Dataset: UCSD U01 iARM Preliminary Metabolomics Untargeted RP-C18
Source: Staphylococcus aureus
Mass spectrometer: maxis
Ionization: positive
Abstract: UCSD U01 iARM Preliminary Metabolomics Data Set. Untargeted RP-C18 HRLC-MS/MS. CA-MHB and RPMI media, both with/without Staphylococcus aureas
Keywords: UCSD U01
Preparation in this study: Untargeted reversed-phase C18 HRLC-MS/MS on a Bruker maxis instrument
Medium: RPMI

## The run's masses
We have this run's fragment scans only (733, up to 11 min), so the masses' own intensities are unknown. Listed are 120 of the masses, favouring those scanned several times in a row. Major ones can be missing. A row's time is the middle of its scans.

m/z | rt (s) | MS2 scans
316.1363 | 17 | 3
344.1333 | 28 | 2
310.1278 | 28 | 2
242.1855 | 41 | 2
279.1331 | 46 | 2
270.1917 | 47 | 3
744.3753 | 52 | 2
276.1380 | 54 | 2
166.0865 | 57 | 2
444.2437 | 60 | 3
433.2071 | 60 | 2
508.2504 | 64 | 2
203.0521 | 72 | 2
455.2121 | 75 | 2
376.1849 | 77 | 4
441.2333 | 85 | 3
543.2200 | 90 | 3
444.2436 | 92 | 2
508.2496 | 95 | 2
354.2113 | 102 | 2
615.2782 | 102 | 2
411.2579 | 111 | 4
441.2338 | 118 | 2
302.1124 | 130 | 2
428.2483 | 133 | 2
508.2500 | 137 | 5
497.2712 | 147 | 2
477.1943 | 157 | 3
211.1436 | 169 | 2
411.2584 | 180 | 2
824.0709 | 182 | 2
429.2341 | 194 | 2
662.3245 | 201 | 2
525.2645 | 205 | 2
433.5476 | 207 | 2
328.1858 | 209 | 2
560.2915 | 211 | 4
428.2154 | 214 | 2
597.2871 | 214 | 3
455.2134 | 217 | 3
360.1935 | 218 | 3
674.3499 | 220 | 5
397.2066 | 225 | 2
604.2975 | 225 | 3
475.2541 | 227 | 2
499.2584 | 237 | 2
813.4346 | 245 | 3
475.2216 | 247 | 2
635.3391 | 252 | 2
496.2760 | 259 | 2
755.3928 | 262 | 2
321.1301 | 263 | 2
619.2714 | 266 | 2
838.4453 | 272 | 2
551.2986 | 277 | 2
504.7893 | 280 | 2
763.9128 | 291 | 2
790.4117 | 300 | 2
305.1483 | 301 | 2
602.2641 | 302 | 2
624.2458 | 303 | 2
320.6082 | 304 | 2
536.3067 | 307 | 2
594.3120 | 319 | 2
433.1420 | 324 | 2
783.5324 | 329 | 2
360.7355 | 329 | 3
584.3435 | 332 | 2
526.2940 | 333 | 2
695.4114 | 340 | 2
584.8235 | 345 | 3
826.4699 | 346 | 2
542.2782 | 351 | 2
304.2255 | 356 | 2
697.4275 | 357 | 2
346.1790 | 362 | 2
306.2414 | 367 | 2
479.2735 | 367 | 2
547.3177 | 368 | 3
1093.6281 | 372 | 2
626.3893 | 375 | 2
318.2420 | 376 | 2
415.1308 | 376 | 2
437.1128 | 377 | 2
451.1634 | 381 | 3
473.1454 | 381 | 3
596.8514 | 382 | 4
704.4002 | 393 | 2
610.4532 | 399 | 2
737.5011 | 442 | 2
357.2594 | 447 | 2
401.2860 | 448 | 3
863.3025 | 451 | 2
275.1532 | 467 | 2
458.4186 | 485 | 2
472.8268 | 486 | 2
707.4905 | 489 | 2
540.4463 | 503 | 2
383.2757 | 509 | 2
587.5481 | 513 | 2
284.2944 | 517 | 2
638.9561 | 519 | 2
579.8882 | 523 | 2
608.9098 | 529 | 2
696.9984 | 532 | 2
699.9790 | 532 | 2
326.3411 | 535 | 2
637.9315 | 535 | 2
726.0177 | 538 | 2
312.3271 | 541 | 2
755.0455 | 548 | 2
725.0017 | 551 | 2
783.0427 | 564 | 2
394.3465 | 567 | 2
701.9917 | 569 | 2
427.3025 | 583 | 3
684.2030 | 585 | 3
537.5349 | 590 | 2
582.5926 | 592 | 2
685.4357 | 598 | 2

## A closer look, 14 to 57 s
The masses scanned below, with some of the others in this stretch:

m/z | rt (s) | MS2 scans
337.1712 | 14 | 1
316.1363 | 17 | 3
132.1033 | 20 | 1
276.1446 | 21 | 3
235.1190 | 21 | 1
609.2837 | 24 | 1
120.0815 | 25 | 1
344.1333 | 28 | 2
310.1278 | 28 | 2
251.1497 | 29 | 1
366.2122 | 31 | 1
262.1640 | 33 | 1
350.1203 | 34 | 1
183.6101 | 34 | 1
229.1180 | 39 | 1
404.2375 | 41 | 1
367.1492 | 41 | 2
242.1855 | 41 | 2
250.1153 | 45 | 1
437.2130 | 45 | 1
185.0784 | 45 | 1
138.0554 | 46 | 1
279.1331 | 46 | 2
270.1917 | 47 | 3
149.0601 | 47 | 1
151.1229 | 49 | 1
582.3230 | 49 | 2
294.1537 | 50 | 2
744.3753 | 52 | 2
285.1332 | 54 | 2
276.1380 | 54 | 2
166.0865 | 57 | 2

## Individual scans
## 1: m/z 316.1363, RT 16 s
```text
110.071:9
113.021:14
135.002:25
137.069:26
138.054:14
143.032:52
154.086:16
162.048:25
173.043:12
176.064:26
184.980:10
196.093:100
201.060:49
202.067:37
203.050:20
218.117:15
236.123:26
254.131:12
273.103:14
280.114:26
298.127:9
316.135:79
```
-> Tentative composition C12H23NNaO7+.
Annotated peaks: 316.135: precursor; 298.127: C12H21NNaO6+ loss of H2O; 202.067: C6H13NNaO5+ loss of C6H10O2; 196.093: C8H15NNaO3+ loss of C4H8O4; 173.043: C5H10NaO5+ loss of C7H13NO2; 154.086: C6H13NNaO2+ loss of C6H10O5; 143.032: C4H8NaO4+ loss of C8H15NO3; 138.054: C5H9NNaO2+ loss of C7H14O5; 113.021: C3H6NaO3+

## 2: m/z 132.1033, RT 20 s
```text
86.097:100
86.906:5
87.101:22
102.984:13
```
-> C6H14NO2+; most likely C6H13NO2 as [M+H]+. No structure assigned.
Annotated peaks: 86.097: C5H12N+ loss of CH2O2
Ranked candidates for C6H13NO2 [M+H]+: Leucine, CC(C)CC(N)C(=O)O, p=0.30; something else, p=0.70

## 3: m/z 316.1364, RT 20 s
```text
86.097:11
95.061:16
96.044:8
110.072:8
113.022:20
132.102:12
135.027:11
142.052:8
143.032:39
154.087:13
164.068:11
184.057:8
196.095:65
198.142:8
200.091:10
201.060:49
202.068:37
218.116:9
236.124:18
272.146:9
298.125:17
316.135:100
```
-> [M+Na]+ of C12H23NO7; a weak lead is CC(C)CC(NC(C=O)C(O)C(O)C(O)CO)C(=O)O or something close to it. A better scan would help confirm this.
Annotated peaks: 316.135: precursor; 298.125: C12H21NNaO6+ loss of H2O; 272.146: C11H23NNaO5+ loss of CO2; 202.068: C6H13NNaO5+ loss of C6H10O2; 196.095: C8H15NNaO3+ loss of C4H8O4; 184.057: C6H11NNaO4+ loss of C6H12O3; 164.068: C7H11NNaO2+ loss of C5H12O5; 154.087: C8H12NO2+; 143.032: C4H8NaO4+ loss of C8H15NO3; 142.052: C6H8NO3+; 132.102: C6H14NO2+ loss of C6H9NaO5; 113.022: C3H6NaO3+; 86.097: C5H12N+
Ranked candidates for C12H23NO7 [M+Na]+: CC(C)CC(NC(C=O)C(O)C(O)C(O)CO)C(=O)O, p=0.22; CCC(C)C(NC(C=O)C(O)C(O)C(O)CO)C(=O)O (in silico), p=0.04; something else, p=0.74

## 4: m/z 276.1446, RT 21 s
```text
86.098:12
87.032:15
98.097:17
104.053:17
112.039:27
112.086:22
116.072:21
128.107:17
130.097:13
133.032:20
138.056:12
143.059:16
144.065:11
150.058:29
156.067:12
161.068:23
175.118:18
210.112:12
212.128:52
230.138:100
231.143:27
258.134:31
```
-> Composition C12H22NO6+; not identified further.
Annotated peaks: 258.134: C12H20NO5+ loss of H2O; 230.138: C11H20NO4+ loss of CH2O2; 212.128: C11H18NO3+ loss of CH2O2 + H2O; 210.112: C11H16NO3+; 156.067: C7H10NO3+ loss of C5H12O3; 144.065: C6H10NO3+ loss of C6H12O3; 138.056: C7H8NO2+; 128.107: C7H14NO+ loss of C5H8O5; 116.072: C5H10NO2+ loss of C7H12O4; 112.039: C5H6NO2+ loss of C7H16O4; 98.097: C6H12N+ loss of C6H10O6; 86.098: C5H12N+ loss of C7H10O6
Ranked candidates for C12H23NO7 [M+H-H2O]+: CC(C)CC(NCC(=O)C(O)C(O)C(O)CO)C(=O)O, p=0.17; CC(C)CC(NC(C=O)C(O)C(O)C(O)CO)C(=O)O, p=0.16; something else, p=0.67

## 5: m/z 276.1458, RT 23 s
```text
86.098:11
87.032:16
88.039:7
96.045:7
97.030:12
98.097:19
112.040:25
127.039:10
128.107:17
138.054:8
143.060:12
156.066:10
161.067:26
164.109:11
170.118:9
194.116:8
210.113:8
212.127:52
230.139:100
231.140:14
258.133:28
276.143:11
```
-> Composition C12H22NO6+; not identified further.
Annotated peaks: 276.143: precursor; 258.133: C12H20NO5+ loss of H2O; 230.139: C11H20NO4+ loss of CH2O2; 212.127: C11H18NO3+ loss of CH2O2 + H2O; 210.113: C11H16NO3+; 170.118: C9H16NO2+ loss of C3H6O4; 164.109: C10H14NO+; 156.066: C7H10NO3+ loss of C5H12O3; 138.054: C7H8NO2+; 128.107: C7H14NO+ loss of C5H8O5; 127.039: C6H7O3+ loss of C6H15NO3; 112.040: C5H6NO2+ loss of C7H16O4; 98.097: C6H12N+ loss of C6H10O6; 97.030: C5H5O2+ loss of C7H17NO4; 96.045: C5H6NO+ loss of C7H16O5; 88.039: C3H6NO2+ loss of C9H16O4; 86.098: C5H12N+ loss of C7H10O6
Ranked candidates for C12H23NO7 [M+H-H2O]+: CC(C)CC(NCC(=O)C(O)C(O)C(O)CO)C(=O)O, p=0.18; CC(C)CC(NC(C=O)C(O)C(O)C(O)CO)C(=O)O, p=0.16; something else, p=0.66

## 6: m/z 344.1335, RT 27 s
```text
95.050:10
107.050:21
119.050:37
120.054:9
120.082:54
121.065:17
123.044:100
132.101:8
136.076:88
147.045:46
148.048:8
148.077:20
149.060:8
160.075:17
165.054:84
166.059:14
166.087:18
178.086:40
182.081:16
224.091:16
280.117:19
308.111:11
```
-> C15H22NO8+; most likely C15H21NO8 as [M+H]+. No structure assigned.
Annotated peaks: 308.111: C15H18NO6+ loss of 2 H2O; 280.117: C14H18NO5+ loss of CH2O2 + H2O; 224.091: C11H14NO4+ loss of C4H8O4; 182.081: C9H12NO3+ loss of C6H10O5; 178.086: C10H12NO2+ loss of C5H10O6; 166.087: C9H12NO2+ loss of C6H10O6; 165.054: C9H9O3+ loss of C6H13NO5; 160.075: C10H10NO+ loss of C5H12O7; 149.060: C9H9O2+ loss of C6H13NO6; 148.077: C9H10NO+ loss of C6H12O7; 147.045: C9H7O2+ loss of C6H15NO6; 136.076: C8H10NO+; 132.101: C6H14NO2+; 123.044: C7H7O2+; 121.065: C8H9O+; 120.082: C8H10N+; 119.050: C8H7O+; 107.050: C7H7O+; 95.050: C6H7O+
Ranked candidates for C15H21NO8 [M+H]+: O=C(O)C(Cc1ccc(O)cc1)NC1OC(CO)C(O)C(O)C1O, p=0.10; N-Fructosyl tyrosine, O=C(O)C(Cc1ccc(O)cc1)NCC1(O)OC(CO)C(O)C1O, p=0.08; N-(1-deoxy-fructopyranos-1-yl)-tyrosine betaine, O=C(O)C(Cc1ccc(O)cc1)NCC1(O)OCC(O)C(O)C1O, p=0.08; O=C(O)C(Cc1ccc(O)cc1)NC1(CO)OC(CO)C(O)C1O, p=0.05; O=CC(NC(Cc1ccc(O)cc1)C(=O)O)C(O)C(O)C(O)CO (in silico), p=0.03; something else, p=0.66

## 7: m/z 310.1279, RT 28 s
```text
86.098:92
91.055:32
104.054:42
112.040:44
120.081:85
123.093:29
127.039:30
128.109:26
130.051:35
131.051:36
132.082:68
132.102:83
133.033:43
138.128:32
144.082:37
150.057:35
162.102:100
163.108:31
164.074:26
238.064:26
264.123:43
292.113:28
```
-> Tentative composition C15H20NO6+.
Annotated peaks: 264.123: C14H18NO4+ loss of CH2O2; 144.082: C10H10N+ loss of C5H10O6; 138.128: C9H16N+ loss of C6H4O6; 132.102: C6H14NO2+ loss of C9H6O4; 132.082: C9H10N+ loss of C6H10O6; 131.051: C9H7O+ loss of C6H13NO5; 130.051: C5H8NO3+ loss of C10H12O3; 127.039: C6H7O3+ loss of C9H13NO3; 120.081: C8H10N+ loss of C7H10O6; 112.040: C5H6NO2+ loss of C10H14O4; 91.055: C7H7+; 86.098: C5H12N+

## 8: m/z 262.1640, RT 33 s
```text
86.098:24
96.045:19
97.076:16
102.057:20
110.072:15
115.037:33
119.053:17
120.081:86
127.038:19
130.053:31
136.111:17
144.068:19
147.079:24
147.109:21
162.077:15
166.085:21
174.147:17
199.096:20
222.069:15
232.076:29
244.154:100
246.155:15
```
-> C12H24NO5+; most likely C12H23NO5 as [M+H]+. No structure assigned. A better scan would help confirm this.
Annotated peaks: 244.154: C12H22NO4+ loss of H2O; 199.096: C10H15O4+; 166.085: C9H12NO2+; 162.077: C6H12NO4+ loss of C6H12O; 127.038: C6H7O3+; 120.081: C8H10N+; 102.057: C4H8NO2+ loss of C8H16O3; 96.045: C5H6NO+; 86.098: C5H12N+ loss of C7H12O5
Ranked candidates for C12H23NO5 [M+H]+: OC1COC(O)(CNC2CCCCC2)C(O)C1O (in silico), p=0.04; 3-(cyclohexylamino)-6-(hydroxymethyl)oxane-2,4,5-triol, OCC1OC(O)C(NC2CCCCC2)C(O)C1O, p=0.03; OCC1OC(O)(CNC2CCCCC2)C(O)C1O (in silico), p=0.03; 2-(cyclohexylamino)-6-(hydroxymethyl)oxane-3,4,5-triol, OCC1OC(NC2CCCCC2)C(O)C(O)C1O, p=0.03; 2-(cyclohexylamino)-2-(hydroxymethyl)oxane-3,4,5-triol, OCC1(NC2CCCCC2)OCC(O)C(O)C1O, p=0.03; something else, p=0.84

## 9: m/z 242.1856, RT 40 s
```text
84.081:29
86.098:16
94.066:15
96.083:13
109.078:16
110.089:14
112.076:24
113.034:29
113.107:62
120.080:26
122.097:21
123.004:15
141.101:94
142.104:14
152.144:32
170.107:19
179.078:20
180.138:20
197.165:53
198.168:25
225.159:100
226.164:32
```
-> C12H24N3O2+; most likely C12H23N3O2 as [M+H]+. No structure assigned.
Annotated peaks: 225.159: C12H21N2O2+ loss of NH3; 197.165: C11H21N2O+ loss of CH3NO; 180.138: C11H18NO+ loss of CH6N2O; 152.144: C10H18N+ loss of C2H6N2O2; 122.097: C8H12N+ loss of C4H12N2O2; 120.080: C8H10N+; 113.107: C6H13N2+ loss of C6H11NO2; 113.034: C4H5N2O2+ loss of C8H19N; 112.076: C6H10NO+ loss of C6H14N2O; 109.078: C6H9N2+ loss of C6H15NO2; 96.083: C6H10N+ loss of C6H14N2O2; 94.066: C6H8N+ loss of C6H16N2O2; 86.098: C5H12N+ loss of C7H12N2O2; 84.081: C5H10N+ loss of C7H14N2O2
Ranked candidates for C12H23N3O2 [M+H]+: 3-(4-aminobutyl)-6-(2-methylpropyl)piperazine-2,5-dione, CC(C)CC1NC(=O)C(CCCCN)NC1=O, p=0.27; 3-(4-aminobutyl)-6-[(2S)-butan-2-yl]piperazine-2,5-dione, CCC(C)C1NC(=O)C(CCCCN)NC1=O (in silico), p=0.08; something else, p=0.65

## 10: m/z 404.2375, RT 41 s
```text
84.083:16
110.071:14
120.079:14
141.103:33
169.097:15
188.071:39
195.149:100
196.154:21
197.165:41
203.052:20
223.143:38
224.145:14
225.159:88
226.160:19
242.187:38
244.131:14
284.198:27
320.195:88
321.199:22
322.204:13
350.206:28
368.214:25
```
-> Mass differences fit 3 H2O to 350.206, C6H10O5 to 242.187. Small ions: 84.083 C5H10N+. Commonly read as 84.083 (lysine or pipecolate immonium), though other structures fit. No formula scored well. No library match.

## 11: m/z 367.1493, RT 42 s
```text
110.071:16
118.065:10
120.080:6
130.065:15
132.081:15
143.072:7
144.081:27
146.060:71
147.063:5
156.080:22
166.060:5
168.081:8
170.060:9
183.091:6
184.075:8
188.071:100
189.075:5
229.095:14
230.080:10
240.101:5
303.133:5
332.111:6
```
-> Tentative: 1-beta-D-Glucopyranosyl-L-tryptophan (C17H22N2O7, [M+H]+), NC(Cc1cn(C2OC(CO)C(O)C(O)C2O)c2ccccc12)C(=O)O, or a close isomer.
Annotated peaks: 332.111: C17H18NO6+ loss of H2O + NH3; 303.133: C16H19N2O4+ loss of CH2O2 + H2O; 240.101: C15H14NO2+; 230.080: C13H12NO3+ loss of C4H11NO4; 188.071: C11H10NO2+ loss of C6H13NO5; 184.075: C12H10NO+ loss of C5H13NO6; 183.091: C12H11N2+ loss of C5H12O7; 170.060: C11H8NO+ loss of C6H15NO6; 168.081: C12H10N+ loss of C5H13NO7; 156.080: C11H10N+; 146.060: C9H8NO+; 144.081: C10H10N+; 143.072: C7H11O3+; 132.081: C9H10N+; 130.065: C9H8N+; 118.065: C8H8N+

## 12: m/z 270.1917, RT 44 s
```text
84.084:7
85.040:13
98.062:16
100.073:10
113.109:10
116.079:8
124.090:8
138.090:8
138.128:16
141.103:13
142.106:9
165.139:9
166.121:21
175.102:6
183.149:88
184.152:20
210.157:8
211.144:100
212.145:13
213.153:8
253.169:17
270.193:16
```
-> Tentative composition C12H24N5O2+.
Annotated peaks: 270.193: precursor; 253.169: C12H21N4O2+ loss of NH3; 211.144: C11H19N2O2+ loss of CH5N3; 165.139: C10H17N2+ loss of C2H7N3O2; 141.103: C7H13N2O+ loss of C5H11N3O; 138.128: C9H16N+ loss of C3H8N4O2; 113.109: C6H13N2+ loss of C6H11N3O2; 98.062: C5H8NO+ loss of C7H16N4O; 85.040: C3H5N2O+ loss of C9H19N3O
Ranked candidates for C12H23N5O2 [M+H]+: cyclo(L-Leu-Arg), CC(C)CC1NC(=O)C(CCCNC(=N)N)NC1=O, p=0.31; something else, p=0.69

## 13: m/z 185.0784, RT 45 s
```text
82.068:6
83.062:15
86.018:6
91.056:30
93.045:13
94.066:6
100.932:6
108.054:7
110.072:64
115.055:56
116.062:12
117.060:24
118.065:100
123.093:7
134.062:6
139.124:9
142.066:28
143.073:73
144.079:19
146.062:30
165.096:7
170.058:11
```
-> No formula scored well. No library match.

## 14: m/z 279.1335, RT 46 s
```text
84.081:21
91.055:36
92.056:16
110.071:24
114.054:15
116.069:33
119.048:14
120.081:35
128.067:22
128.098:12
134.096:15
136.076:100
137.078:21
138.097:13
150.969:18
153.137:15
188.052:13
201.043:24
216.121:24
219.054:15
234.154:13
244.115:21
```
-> C14H19N2O4+; most likely C14H18N2O4 as [M+H]+. No structure assigned. A better scan would help confirm this.
Annotated peaks: 136.076: C8H10NO+ loss of C6H9NO3; 134.096: C9H12N+ loss of C5H7NO4; 120.081: C8H10N+ loss of C6H9NO4; 119.048: C8H7O+ loss of C6H12N2O3; 114.054: C5H8NO2+ loss of C9H11NO2; 91.055: C7H7+ loss of C7H12N2O4; 84.081: C5H10N+ loss of C9H9NO4
Ranked candidates for C14H18N2O4 [M+H]+: tyrosyl-proline, NC(Cc1ccc(O)cc1)C(=O)N1CCCC1C(=O)O, p=0.10; something else, p=0.90

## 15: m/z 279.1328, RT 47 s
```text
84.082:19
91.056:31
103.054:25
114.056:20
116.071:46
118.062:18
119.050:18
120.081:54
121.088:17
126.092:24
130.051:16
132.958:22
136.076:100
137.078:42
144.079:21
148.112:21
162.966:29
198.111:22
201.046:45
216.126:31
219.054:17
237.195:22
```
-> [M+H]+ of C14H18N2O4; probably tyrosyl-proline, NC(Cc1ccc(O)cc1)C(=O)N1CCCC1C(=O)O or a near isomer. A better scan would help confirm this.
Annotated peaks: 198.111: C10H16NO3+ loss of C4H3NO; 148.112: C10H14N+ loss of C4H5NO4; 136.076: C8H10NO+ loss of C6H9NO3; 130.051: C5H8NO3+ loss of C9H11NO; 126.092: C7H12NO+ loss of C7H7NO3; 120.081: C8H10N+ loss of C6H9NO4; 119.050: C8H7O+ loss of C6H12N2O3; 116.071: C5H10NO2+ loss of C9H9NO2; 114.056: C5H8NO2+ loss of C9H11NO2; 103.054: C8H7+ loss of C6H12N2O4; 91.056: C7H7+ loss of C7H12N2O4; 84.082: C5H10N+ loss of C9H9NO4

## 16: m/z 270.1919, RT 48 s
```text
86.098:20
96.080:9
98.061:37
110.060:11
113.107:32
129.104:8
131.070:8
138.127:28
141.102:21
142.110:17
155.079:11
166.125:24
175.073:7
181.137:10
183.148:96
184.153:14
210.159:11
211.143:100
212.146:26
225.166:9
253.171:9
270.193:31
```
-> [M+H]+ of C12H23N5O2; a weak lead is cyclo(L-Leu-Arg), CC(C)CC1NC(=O)C(CCCNC(=N)N)NC1=O or something close to it.
Annotated peaks: 270.193: precursor; 210.159: C11H20N3O+ loss of CH4N2O; 166.125: C10H16NO+ loss of C2H8N4O; 142.110: C5H12N5+ loss of C7H12O2; 141.102: C7H13N2O+ loss of C5H11N3O; 138.127: C9H16N+ loss of C3H8N4O2; 129.104: C6H13N2O+ loss of C6H11N3O; 113.107: C6H13N2+ loss of C6H11N3O2; 110.060: C6H8NO+ loss of C6H16N4O; 98.061: C5H8NO+ loss of C7H16N4O; 96.080: C6H10N+ loss of C6H14N4O2; 86.098: C5H12N+ loss of C7H12N4O2

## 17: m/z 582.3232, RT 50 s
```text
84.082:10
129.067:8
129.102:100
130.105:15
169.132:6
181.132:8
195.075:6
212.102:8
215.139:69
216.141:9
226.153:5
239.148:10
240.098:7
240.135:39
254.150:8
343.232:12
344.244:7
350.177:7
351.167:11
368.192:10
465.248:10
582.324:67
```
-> C26H44N7O8+; most likely C26H43N7O8 as [M+H]+. No structure assigned.
Annotated peaks: 582.324: precursor; 350.177: C11H24N7O6+; 254.150: C12H20N3O3+; 240.135: C11H18N3O3+; 226.153: C6H20N5O4+; 215.139: C10H19N2O3+; 129.102: C6H13N2O+; 129.067: C5H9N2O2+; 84.082: C5H10N+

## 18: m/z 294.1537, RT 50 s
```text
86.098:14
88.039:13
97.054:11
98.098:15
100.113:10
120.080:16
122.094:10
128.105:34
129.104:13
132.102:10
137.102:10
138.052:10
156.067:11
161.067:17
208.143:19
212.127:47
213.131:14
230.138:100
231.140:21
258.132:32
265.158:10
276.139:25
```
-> C12H24NO7+; most likely C12H23NO7 as [M+H]+. No structure assigned.
Annotated peaks: 258.132: C12H20NO5+ loss of 2 H2O; 230.138: C11H20NO4+ loss of CH2O2 + H2O; 212.127: C11H18NO3+; 156.067: C7H10NO3+; 132.102: C6H14NO2+ loss of C6H10O5; 120.080: C8H10N+; 100.113: C6H14N+ loss of C6H10O7; 98.098: C6H12N+ loss of C6H12O7; 88.039: C3H6NO2+; 86.098: C5H12N+

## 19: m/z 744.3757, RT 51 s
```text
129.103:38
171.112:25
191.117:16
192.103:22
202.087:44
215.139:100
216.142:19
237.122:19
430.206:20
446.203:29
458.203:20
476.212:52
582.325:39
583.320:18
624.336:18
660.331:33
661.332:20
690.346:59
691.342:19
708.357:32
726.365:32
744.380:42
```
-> Mass differences fit H2O to 726.365, 2 H2O to 708.357, 3 H2O to 690.346, C6H10O5 to 582.325. No formula scored well. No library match.

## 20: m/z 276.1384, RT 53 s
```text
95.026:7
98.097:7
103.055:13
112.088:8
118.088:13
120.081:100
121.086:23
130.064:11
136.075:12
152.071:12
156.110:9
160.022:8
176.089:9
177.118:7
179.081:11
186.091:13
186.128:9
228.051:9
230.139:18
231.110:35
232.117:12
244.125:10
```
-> Small ions: 118.088 C5H12NO2+, 103.055 C8H7+, 98.097 C6H12N+. No formula scored well. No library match.

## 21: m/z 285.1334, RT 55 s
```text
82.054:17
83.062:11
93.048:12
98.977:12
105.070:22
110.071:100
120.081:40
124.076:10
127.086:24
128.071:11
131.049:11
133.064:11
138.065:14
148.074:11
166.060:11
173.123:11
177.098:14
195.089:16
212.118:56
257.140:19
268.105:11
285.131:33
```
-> [M+H]+ of C15H16N4O2; a weak lead is CYCLO(-HIS-PHE), O=C1NC(Cc2cnc[nH]2)C(=O)NC1Cc1ccccc1 or something close to it. Class: Carboxylic acids and derivatives. A better scan would help confirm this.
Annotated peaks: 257.140: C14H17N4O+ loss of CO; 212.118: C13H14N3+ loss of C2H3NO2; 195.089: C8H11N4O2+ loss of C7H6; 166.060: C7H8N3O2+ loss of C8H9N; 131.049: C9H7O+ loss of C6H10N4O; 128.071: C6H10NO2+ loss of C9H7N3; 127.086: C6H11N2O+ loss of C9H6N2O; 124.076: C7H10NO+ loss of C8H7N3O; 120.081: C8H10N+ loss of C7H7N3O2; 110.071: C5H8N3+ loss of C10H9NO2; 105.070: C8H9+ loss of C7H8N4O2; 83.062: C4H7N2+

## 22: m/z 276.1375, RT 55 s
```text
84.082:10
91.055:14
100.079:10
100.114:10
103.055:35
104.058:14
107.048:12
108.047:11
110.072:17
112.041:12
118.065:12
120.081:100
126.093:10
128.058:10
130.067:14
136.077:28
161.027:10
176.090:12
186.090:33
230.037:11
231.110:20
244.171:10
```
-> Tentative composition C14H18N3O3+. A better scan would help confirm this.
Annotated peaks: 186.090: C7H12N3O3+ loss of C7H6; 136.077: C8H10NO+ loss of C6H8N2O2; 130.067: C9H8N+ loss of C5H10N2O3; 126.093: C7H12NO+ loss of C7H6N2O2; 120.081: C8H10N+ loss of C6H8N2O3; 118.065: C8H8N+ loss of C6H10N2O3; 112.041: C5H6NO2+ loss of C9H12N2O; 110.072: C5H8N3+ loss of C9H10O3; 103.055: C8H7+ loss of C6H11N3O3; 100.114: C6H14N+ loss of C8H4N2O3; 91.055: C7H7+ loss of C7H11N3O3; 84.082: C5H10N+ loss of C9H8N2O3
Ranked candidates for C14H17N3O3 [M+H]+: Cyclo(S-Phe-S-Gln), NC(=O)CCC1NC(=O)C(Cc2ccccc2)NC1=O, p=0.46; something else, p=0.54

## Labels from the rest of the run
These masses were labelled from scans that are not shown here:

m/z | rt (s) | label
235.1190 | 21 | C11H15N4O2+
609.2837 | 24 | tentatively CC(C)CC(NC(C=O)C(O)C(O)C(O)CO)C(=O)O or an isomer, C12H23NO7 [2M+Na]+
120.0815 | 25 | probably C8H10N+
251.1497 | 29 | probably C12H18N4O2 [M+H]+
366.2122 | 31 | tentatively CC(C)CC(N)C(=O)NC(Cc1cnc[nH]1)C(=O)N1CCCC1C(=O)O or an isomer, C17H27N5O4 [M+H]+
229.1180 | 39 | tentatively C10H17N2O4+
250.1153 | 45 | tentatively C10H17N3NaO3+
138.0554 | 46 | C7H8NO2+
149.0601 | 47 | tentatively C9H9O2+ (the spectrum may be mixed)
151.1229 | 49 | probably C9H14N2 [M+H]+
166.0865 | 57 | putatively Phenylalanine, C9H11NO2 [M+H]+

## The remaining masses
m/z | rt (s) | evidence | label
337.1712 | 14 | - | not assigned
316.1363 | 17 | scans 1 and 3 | tentatively CC(C)CC(NC(C=O)C(O)C(O)C(O)CO)C(=O)O or an isomer, C12H23NO7 [M+Na]+
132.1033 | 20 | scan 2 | probably C6H13NO2 [M+H]+
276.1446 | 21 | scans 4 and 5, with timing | probably [M+H-H2O]+ of the molecule that gives 609.2837 (tentatively CC(C)CC(NC(C=O)C(O)C(O)C(O)CO)C(=O)O or an isomer)
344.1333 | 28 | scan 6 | probably C15H21NO8 [M+H]+
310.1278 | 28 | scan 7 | tentatively C15H20NO6+
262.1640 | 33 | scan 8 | probably C12H23NO5 [M+H]+
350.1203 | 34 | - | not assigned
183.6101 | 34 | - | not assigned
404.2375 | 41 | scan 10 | not assigned
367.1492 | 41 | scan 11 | tentatively 1-beta-D-Glucopyranosyl-L-tryptophan or an isomer, C17H22N2O7 [M+H]+
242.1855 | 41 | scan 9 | probably C12H23N3O2 [M+H]+
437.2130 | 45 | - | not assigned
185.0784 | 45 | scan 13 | not assigned
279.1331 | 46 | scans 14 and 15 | likely tyrosyl-proline or an isomer, C14H18N2O4 [M+H]+
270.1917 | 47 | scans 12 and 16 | tentatively cyclo(L-Leu-Arg) or an isomer, C12H23N5O2 [M+H]+
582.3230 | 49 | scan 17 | probably C26H43N7O8 [M+H]+
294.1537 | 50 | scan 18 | probably C12H23NO7 [M+H]+
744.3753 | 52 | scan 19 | not assigned
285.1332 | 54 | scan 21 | tentatively CYCLO(-HIS-PHE) or an isomer, C15H16N4O2 [M+H]+
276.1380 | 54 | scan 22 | tentatively C14H18N3O3+

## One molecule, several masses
- At 24 s, 2 masses probably come from one molecule, tentatively CC(C)CC(NC(C=O)C(O)C(O)C(O)CO)C(=O)O or an isomer (C12H23NO7): 609.2837 [2M+Na]+ and 276.1446 [M+H-H2O]+.